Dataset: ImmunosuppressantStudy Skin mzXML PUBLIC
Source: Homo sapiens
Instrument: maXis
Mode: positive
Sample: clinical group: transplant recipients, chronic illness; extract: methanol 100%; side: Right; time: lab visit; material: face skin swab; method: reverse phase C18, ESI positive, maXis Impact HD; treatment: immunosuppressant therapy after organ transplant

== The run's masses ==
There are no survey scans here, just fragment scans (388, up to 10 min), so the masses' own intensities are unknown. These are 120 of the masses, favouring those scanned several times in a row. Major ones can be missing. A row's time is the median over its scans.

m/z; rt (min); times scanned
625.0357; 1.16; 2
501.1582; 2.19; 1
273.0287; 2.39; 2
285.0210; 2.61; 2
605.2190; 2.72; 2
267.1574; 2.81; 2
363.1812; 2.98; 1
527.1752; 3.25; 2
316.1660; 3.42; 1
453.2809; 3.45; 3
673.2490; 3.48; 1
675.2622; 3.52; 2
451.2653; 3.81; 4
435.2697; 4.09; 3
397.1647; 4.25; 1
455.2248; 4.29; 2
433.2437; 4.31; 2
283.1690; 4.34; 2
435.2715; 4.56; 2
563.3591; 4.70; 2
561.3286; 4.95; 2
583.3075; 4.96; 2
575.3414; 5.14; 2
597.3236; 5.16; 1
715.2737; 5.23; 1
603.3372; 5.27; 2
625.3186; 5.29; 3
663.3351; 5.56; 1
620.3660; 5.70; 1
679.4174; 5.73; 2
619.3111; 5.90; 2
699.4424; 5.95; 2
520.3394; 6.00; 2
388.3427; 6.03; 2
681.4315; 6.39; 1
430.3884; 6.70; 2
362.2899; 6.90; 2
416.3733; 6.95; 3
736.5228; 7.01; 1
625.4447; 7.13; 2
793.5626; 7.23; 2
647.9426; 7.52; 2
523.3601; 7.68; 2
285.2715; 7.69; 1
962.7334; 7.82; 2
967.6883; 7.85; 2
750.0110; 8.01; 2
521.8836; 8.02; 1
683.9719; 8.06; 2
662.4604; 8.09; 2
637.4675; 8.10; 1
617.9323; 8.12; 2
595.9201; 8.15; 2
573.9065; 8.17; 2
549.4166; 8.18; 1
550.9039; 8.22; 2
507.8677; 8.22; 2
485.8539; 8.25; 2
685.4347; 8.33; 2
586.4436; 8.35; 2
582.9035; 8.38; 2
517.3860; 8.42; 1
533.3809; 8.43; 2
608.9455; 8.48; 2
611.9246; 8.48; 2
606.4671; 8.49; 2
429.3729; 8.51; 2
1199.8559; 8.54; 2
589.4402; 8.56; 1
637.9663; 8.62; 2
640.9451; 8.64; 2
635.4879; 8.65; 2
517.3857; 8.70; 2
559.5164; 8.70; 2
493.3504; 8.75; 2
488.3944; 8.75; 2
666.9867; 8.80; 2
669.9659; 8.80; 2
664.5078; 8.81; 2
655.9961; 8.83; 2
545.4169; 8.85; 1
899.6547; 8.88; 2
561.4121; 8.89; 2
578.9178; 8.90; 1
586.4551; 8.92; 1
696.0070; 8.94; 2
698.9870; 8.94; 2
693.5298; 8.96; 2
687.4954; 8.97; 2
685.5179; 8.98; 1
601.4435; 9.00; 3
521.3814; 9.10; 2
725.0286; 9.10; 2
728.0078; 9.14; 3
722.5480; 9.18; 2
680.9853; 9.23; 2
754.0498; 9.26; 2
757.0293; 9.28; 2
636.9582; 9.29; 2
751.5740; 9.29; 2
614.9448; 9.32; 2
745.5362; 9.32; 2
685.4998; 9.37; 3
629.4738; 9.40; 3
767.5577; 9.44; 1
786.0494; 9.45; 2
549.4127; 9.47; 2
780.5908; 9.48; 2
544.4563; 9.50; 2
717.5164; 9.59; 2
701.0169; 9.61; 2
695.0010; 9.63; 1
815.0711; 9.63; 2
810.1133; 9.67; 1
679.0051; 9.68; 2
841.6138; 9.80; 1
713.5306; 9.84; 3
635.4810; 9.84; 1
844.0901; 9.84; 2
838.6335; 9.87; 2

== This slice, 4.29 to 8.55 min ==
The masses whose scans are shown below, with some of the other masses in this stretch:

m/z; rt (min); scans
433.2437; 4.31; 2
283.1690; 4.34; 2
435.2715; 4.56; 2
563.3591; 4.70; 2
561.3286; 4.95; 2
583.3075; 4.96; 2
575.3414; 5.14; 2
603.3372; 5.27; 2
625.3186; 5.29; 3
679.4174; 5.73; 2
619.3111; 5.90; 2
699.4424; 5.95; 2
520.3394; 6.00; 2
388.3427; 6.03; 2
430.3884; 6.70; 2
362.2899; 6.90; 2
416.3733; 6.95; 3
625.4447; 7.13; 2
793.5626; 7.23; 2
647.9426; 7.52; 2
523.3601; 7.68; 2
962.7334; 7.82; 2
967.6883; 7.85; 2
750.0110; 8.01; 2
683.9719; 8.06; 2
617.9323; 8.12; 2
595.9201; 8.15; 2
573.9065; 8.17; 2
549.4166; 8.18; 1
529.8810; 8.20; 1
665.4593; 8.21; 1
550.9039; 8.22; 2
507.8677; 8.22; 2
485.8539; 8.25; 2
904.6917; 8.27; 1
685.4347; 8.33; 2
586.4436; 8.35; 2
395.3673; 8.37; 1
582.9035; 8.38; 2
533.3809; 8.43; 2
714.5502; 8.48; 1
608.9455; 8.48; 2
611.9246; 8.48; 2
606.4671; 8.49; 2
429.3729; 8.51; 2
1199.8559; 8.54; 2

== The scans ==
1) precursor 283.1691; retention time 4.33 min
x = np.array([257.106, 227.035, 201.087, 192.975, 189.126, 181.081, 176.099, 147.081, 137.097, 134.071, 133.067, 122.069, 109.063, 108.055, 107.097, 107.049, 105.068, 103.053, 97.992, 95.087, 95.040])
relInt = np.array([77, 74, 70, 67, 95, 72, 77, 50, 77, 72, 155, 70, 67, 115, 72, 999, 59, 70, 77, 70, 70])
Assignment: The ion is C19H23O2+. This scan alone may not settle the call. Estimated probability 0.90.
Annotated peaks: 147.081: C10H11O+ (C9H12O lost); 137.097: C9H13O+ (C10H10O lost); 107.049: C7H7O+ (C12H16O lost); 103.053: C8H7+ (C11H16O2 lost); 95.087: C7H11+ (C12H12O2 lost)

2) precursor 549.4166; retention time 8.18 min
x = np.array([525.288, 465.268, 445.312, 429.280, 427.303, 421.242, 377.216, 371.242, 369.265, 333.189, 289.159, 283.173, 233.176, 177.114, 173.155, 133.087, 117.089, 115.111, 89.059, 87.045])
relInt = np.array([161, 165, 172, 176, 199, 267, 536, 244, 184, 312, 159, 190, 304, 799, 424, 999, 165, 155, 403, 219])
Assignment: Ion formula probably C33H57O6+. This scan alone may not settle the call. Estimated probability 0.80.
Annotated peaks: 427.303: C24H43O6+ (C9H14 lost); 371.242: C20H35O6+ (C13H22 lost); 369.265: C21H37O5+ (C12H20O lost); 289.159: C21H21O+; 233.176: C12H25O4+; 173.155: C10H21O2+; 115.111: C7H15O+; 87.045: C4H7O2+

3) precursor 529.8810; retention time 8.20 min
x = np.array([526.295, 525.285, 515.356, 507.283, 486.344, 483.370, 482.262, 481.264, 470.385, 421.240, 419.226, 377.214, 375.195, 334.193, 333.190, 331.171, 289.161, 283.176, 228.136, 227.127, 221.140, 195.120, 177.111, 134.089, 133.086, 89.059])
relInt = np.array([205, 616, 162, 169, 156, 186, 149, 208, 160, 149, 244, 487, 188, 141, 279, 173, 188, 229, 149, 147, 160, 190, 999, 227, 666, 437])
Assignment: By mass alone: 133.086 C6H13O3+, 89.059 C4H9O2+. Commonly read as 133.086 (polyethylene glycol unit), 89.059 (polyethylene glycol unit), though other structures fit.

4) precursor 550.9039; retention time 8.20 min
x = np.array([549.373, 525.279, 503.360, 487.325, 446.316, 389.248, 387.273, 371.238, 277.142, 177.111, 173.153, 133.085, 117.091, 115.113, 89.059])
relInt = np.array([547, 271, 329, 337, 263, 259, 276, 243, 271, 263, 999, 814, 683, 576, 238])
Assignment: By mass alone: 115.113 C7H15O+, 89.059 C4H9O2+. Commonly read as 89.059 (polyethylene glycol unit), though other structures fit.

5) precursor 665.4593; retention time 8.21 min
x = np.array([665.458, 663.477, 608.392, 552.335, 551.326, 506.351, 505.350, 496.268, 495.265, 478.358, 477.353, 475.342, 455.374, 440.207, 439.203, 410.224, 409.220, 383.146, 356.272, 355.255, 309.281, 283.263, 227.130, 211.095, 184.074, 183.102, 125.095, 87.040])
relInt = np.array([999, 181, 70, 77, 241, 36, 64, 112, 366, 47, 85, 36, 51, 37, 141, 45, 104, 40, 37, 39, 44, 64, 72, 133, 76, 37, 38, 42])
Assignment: Likely formula C36H66O9 ([M+Na]+, ion C36H66NaO9+).

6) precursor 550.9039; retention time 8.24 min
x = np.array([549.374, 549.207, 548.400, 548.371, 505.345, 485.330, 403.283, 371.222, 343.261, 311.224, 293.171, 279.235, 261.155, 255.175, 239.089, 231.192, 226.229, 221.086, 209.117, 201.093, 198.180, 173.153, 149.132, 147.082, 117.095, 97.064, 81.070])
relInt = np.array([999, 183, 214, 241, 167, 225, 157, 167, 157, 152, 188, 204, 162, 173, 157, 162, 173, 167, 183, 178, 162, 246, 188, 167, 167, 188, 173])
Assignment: By mass alone: 149.132 C11H17+, 81.070 C6H9+.

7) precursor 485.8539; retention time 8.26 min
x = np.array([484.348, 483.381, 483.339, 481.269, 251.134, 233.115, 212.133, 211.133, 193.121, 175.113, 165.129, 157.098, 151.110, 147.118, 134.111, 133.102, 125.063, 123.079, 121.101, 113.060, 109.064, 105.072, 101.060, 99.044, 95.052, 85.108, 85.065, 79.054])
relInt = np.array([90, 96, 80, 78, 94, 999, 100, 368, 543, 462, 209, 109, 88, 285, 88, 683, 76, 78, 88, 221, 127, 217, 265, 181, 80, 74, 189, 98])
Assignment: By mass alone: 147.118 C11H15+, 133.102 C10H13+, 121.101 C9H13+, 113.060 C6H9O2+, 101.060 C5H9O2+, 99.044 C5H7O2+, 79.054 C6H7+.

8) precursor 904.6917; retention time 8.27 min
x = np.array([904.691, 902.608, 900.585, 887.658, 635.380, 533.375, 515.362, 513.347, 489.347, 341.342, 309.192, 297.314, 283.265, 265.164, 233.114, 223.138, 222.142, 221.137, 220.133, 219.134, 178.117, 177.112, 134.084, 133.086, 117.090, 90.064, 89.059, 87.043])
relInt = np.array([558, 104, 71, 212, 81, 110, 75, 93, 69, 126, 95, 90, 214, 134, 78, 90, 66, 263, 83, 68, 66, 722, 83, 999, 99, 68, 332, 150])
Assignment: Ion formula probably C46H98NO15+. Estimated probability 0.58.
Annotated peaks: 904.691: C46H98NO15+ precursor; 341.342: C22H45O2+; 309.192: C14H29O7+; 297.314: C20H41O+; 283.265: C18H35O2+; 265.164: C12H25O6+; 221.137: C10H21O5+; 220.133: C13H18NO2+; 177.112: C8H17O4+; 133.086: C6H13O3+; 89.059: C4H9O2+; 87.043: C4H7O2+
Ranked candidates for C46H94O15 [M+NH4]+: CCCCCCCCCCCCCCCCCCOCCOCCOCCOCCOCCOCCOCCOCCOCCOCCOCCOCCOCCOCCO: 39%; something else: 61%

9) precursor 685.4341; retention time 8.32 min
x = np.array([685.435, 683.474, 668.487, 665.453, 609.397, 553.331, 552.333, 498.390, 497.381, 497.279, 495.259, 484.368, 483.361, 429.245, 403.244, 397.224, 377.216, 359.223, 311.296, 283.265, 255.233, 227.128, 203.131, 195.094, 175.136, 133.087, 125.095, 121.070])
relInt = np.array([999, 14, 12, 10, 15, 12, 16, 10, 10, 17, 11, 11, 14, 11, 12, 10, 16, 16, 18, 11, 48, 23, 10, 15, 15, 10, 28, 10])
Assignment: Ion formula probably C42H63NaO4P+. This ion alone may not settle the call.

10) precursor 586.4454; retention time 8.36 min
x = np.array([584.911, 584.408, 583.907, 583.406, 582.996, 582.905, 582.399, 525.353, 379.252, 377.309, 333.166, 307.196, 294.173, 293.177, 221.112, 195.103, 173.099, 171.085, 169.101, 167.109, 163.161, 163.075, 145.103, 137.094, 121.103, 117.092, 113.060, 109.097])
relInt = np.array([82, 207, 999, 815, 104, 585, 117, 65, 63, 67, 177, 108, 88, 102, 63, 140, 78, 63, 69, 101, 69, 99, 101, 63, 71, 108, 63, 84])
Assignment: By mass alone: 169.101 C13H13+, 117.092 C6H13O2+.

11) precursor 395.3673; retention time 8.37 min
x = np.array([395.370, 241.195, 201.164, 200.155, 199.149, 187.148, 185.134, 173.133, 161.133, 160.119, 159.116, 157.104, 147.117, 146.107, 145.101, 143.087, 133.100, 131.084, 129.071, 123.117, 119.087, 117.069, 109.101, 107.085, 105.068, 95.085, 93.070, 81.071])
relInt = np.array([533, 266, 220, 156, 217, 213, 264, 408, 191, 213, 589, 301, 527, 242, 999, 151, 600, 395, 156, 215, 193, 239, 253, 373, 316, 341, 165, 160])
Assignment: Ion formula probably C29H47+. Estimated probability 0.88.
Annotated peaks: 395.370: C29H47+ precursor; 241.195: C18H25+ (C11H22 lost); 201.164: C15H21+ (C14H26 lost); 200.155: C15H20+•; 199.149: C15H19+ (C14H28 lost); 187.148: C14H19+; 185.134: C14H17+; 173.133: C13H17+; 161.133: C12H17+; 159.116: C12H15+; 147.117: C11H15+; 145.101: C11H13+; 129.071: C10H9+; 123.117: C9H15+; 117.069: C9H9+; 109.101: C8H13+; 107.085: C8H11+; 95.085: C7H11+; 93.070: C7H9+; 81.071: C6H9+
Ranked candidates: Ikshusterol, CCC(CCC(C)C1CCC2C3C(O)C=C4CC(O)CCC4(C)C3CCC12C)C(C)C as [M+H-2H2O]+: 19%; Stigmast-4-ene-3,6-diol, CCC(CCC(C)C1CCC2C3CC(O)C4=CC(O)CCC4(C)C3CCC12C)C(C)C as [M+H-2H2O]+: 4%; CCC(CCC(C)C1CCC2C3C=CC4=CC=CCC4(C)C3CCC12C)C(C)C as [M+H]+: 4%; something else: 73%

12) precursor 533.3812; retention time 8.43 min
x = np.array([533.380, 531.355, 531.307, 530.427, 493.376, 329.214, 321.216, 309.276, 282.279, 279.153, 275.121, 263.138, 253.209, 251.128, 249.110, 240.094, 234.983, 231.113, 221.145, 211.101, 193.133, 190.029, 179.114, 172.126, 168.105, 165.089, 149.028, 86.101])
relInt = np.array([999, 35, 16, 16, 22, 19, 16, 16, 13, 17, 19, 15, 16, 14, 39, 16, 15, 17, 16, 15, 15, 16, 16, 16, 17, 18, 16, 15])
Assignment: The ion is C30H54NaO6+. This ion alone may not settle the call.

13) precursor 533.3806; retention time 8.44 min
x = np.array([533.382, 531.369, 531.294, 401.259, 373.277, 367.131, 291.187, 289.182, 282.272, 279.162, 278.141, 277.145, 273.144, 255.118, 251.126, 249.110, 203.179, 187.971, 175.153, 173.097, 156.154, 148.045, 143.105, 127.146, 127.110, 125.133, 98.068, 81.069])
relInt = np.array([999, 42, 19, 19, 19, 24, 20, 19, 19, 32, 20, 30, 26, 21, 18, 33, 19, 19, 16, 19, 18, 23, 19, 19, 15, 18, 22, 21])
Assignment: The ion is C30H54NaO6+. This ion alone may not settle the call.

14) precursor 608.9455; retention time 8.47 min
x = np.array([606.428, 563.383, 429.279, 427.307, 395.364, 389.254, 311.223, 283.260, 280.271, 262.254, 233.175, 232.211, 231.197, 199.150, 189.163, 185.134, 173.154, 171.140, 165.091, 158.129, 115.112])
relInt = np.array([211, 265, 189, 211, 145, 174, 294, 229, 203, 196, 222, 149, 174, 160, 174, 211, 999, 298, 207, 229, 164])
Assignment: By mass alone: 173.154 C10H21O2+, 158.129 C7H16N3O+.

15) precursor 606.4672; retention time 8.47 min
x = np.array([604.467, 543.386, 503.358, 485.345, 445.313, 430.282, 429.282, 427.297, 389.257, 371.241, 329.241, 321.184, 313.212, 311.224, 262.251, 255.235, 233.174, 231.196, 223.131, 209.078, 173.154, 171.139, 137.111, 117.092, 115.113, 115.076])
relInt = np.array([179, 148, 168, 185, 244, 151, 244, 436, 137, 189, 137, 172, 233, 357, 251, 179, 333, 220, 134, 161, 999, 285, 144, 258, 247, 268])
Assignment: By mass alone: 173.154 C10H21O2+, 171.139 C10H19O2+, 115.113 C7H15O+, 115.076 C6H11O2+.

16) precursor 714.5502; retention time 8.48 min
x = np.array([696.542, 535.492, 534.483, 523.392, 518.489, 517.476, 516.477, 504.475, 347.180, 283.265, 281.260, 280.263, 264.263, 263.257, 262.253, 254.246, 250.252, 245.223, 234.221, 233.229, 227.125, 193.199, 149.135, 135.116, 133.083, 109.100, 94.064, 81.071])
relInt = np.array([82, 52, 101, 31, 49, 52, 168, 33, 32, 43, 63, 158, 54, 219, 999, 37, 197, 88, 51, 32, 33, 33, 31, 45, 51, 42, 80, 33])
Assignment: Tentatively the lipid HexCer 34:2;O3 (C40H75NO9, [M+H]+). Estimated probability 0.51.
Annotated peaks: 696.542: C40H74NO8+ (H2O lost); 517.476: C38H61+; 516.477: C34H62NO2+ (C6H14O7 lost); 283.265: C18H35O2+; 280.263: C18H34NO+; 262.253: C18H32N+; 250.252: C17H32N+; 234.221: C16H28N+; 135.116: C10H15+; 109.100: C8H13+

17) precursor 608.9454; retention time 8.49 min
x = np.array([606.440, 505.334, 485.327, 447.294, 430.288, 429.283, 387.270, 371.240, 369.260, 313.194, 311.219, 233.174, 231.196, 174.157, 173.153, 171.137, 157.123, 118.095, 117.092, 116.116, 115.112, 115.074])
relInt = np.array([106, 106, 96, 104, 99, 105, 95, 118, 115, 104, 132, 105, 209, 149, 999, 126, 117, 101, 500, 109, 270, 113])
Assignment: By mass alone: 157.123 C9H17O2+, 117.092 C6H13O2+.

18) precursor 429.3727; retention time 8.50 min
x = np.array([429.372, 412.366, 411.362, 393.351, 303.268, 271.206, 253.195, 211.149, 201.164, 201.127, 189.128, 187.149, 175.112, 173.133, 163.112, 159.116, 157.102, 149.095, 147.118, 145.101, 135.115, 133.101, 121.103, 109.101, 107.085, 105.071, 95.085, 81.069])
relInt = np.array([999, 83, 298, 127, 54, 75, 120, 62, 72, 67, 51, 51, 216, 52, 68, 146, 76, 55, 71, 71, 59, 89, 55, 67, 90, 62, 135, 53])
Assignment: Tentatively CCC(CCC(C)C1CCC2C3C(=O)C=C4CC(O)CCC4(C)C3CCC12C)C(C)C or a related isomer (C29H48O2, [M+H]+). Estimated probability 0.50. Likely class: Steroids and steroid derivatives.
Annotated peaks: 429.372: C29H49O2+ precursor; 411.362: C29H47O+ (H2O lost); 393.351: C29H45+ (2 H2O lost); 303.268: C21H35O+ (C8H14O lost); 271.206: C19H27O+ (C10H22O lost); 211.149: C16H19+; 201.164: C15H21+; 201.127: C14H17O+; 189.128: C13H17O+; 187.149: C14H19+; 175.112: C12H15O+; 173.133: C13H17+; 163.112: C11H15O+; 159.116: C12H15+; 157.102: C12H13+; 147.118: C11H15+; 145.101: C11H13+; 133.101: C10H13+; 109.101: C8H13+; 107.085: C8H11+; 105.071: C8H9+; 95.085: C7H11+; 81.069: C6H9+
Ranked candidates for C29H48O2 [M+H]+: CCC(CCC(C)C1CCC2C3C(=O)C=C4CC(O)CCC4(C)C3CCC12C)C(C)C: 24%; 6alpha-hydroxystigmast-4-en-3-one, CCC(CCC(C)C1CCC2C3CC(O)C4=CC(=O)CCC4(C)C3CCC12C)C(C)C: 10%; CCC(CCC(C)C1CCC2C3C(C=O)=C4CC(O)CCC4(C)C3CCC12C)C(C)C: 5%; something else: 61%

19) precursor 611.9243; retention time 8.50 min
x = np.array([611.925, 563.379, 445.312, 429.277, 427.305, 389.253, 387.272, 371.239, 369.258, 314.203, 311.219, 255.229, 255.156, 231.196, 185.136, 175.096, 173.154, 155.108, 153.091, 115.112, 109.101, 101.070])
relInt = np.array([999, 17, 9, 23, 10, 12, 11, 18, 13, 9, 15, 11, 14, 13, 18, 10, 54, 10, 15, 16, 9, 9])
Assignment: By mass alone: 115.112 C7H15O+, 109.101 C8H13+.

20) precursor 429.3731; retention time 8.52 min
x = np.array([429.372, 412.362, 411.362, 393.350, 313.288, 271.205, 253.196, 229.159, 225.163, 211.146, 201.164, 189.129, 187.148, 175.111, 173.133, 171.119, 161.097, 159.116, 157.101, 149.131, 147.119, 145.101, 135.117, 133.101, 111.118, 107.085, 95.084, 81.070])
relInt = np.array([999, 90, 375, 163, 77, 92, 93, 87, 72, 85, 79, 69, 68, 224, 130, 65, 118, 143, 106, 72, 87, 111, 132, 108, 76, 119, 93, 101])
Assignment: Tentatively CCC(CCC(C)C1CCC2C3C(=O)C=C4CC(O)CCC4(C)C3CCC12C)C(C)C or a related isomer (C29H48O2, [M+H]+). Estimated probability 0.50. Likely class: Steroids and steroid derivatives.
Annotated peaks: 429.372: C29H49O2+ precursor; 411.362: C29H47O+ (H2O lost); 393.350: C29H45+ (2 H2O lost); 313.288: C23H37+ (C6H12O2 lost); 271.205: C19H27O+ (C10H22O lost); 229.159: C16H21O+; 225.163: C17H21+; 201.164: C15H21+; 189.129: C13H17O+; 187.148: C14H19+; 175.111: C12H15O+; 173.133: C13H17+; 161.097: C11H13O+; 159.116: C12H15+; 157.101: C12H13+; 145.101: C11H13+; 135.117: C10H15+; 133.101: C10H13+; 111.118: C8H15+; 107.085: C8H11+; 81.070: C6H9+
Ranked candidates for C29H48O2 [M+H]+: CCC(CCC(C)C1CCC2C3C(=O)C=C4CC(O)CCC4(C)C3CCC12C)C(C)C: 24%; 6alpha-hydroxystigmast-4-en-3-one, CCC(CCC(C)C1CCC2C3CC(O)C4=CC(=O)CCC4(C)C3CCC12C)C(C)C: 10%; CCC(CCC(C)C1CCC2C3C(C=O)=C4CC(O)CCC4(C)C3CCC12C)C(C)C: 5%; something else: 61%

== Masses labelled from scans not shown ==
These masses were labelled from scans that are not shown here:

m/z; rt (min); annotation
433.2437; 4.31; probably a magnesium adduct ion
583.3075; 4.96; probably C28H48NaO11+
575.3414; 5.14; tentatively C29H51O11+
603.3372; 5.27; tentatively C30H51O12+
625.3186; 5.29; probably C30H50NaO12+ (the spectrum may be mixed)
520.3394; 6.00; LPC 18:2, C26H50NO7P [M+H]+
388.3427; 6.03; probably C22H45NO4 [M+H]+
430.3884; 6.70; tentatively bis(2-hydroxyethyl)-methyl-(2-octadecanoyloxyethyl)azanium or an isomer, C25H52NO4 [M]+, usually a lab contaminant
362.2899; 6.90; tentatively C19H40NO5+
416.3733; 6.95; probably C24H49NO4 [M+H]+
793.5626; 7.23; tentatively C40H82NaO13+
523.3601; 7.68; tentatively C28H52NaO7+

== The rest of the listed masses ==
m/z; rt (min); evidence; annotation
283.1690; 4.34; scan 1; probably C19H23O2+
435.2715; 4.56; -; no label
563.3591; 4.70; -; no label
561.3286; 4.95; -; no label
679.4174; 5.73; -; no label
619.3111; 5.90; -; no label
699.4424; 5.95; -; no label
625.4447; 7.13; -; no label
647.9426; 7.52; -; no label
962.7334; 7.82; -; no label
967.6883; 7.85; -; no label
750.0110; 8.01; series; likely a PEG-type polymer or detergent, in a series with steps of C2H4O
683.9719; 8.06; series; likely a PEG-type polymer or detergent, in a series with steps of C2H4O
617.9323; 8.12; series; likely a PEG-type polymer or detergent, in a series with steps of C2H4O
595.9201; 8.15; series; likely a PEG-type polymer or detergent, in a series with steps of C2H4O
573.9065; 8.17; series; likely a PEG-type polymer or detergent, in a series with steps of C2H4O
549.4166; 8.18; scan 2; tentatively C33H57O6+
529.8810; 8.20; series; likely a PEG-type polymer or detergent, in a series with steps of C2H4O
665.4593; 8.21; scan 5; probably C36H66O9 [M+Na]+
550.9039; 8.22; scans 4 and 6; no label
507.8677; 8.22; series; likely a PEG-type polymer or detergent, in a series with steps of C2H4O
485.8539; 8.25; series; likely a PEG-type polymer or detergent, in a series with steps of C2H4O
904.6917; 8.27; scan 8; tentatively C46H98NO15+
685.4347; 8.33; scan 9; tentatively C42H63NaO4P+
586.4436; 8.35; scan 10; no label
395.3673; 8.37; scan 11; tentatively C29H47+
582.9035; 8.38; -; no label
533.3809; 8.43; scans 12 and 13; probably C30H54NaO6+
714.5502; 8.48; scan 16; tentatively HexCer 34:2;O3, C40H75NO9 [M+H]+
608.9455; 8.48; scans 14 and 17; no label
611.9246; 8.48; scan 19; no label
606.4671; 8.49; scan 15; no label
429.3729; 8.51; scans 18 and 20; tentatively CCC(CCC(C)C1CCC2C3C(=O)C=C4CC(O)CCC4(C)C3CCC12C)C(C)C or an isomer, C29H48O2 [M+H]+
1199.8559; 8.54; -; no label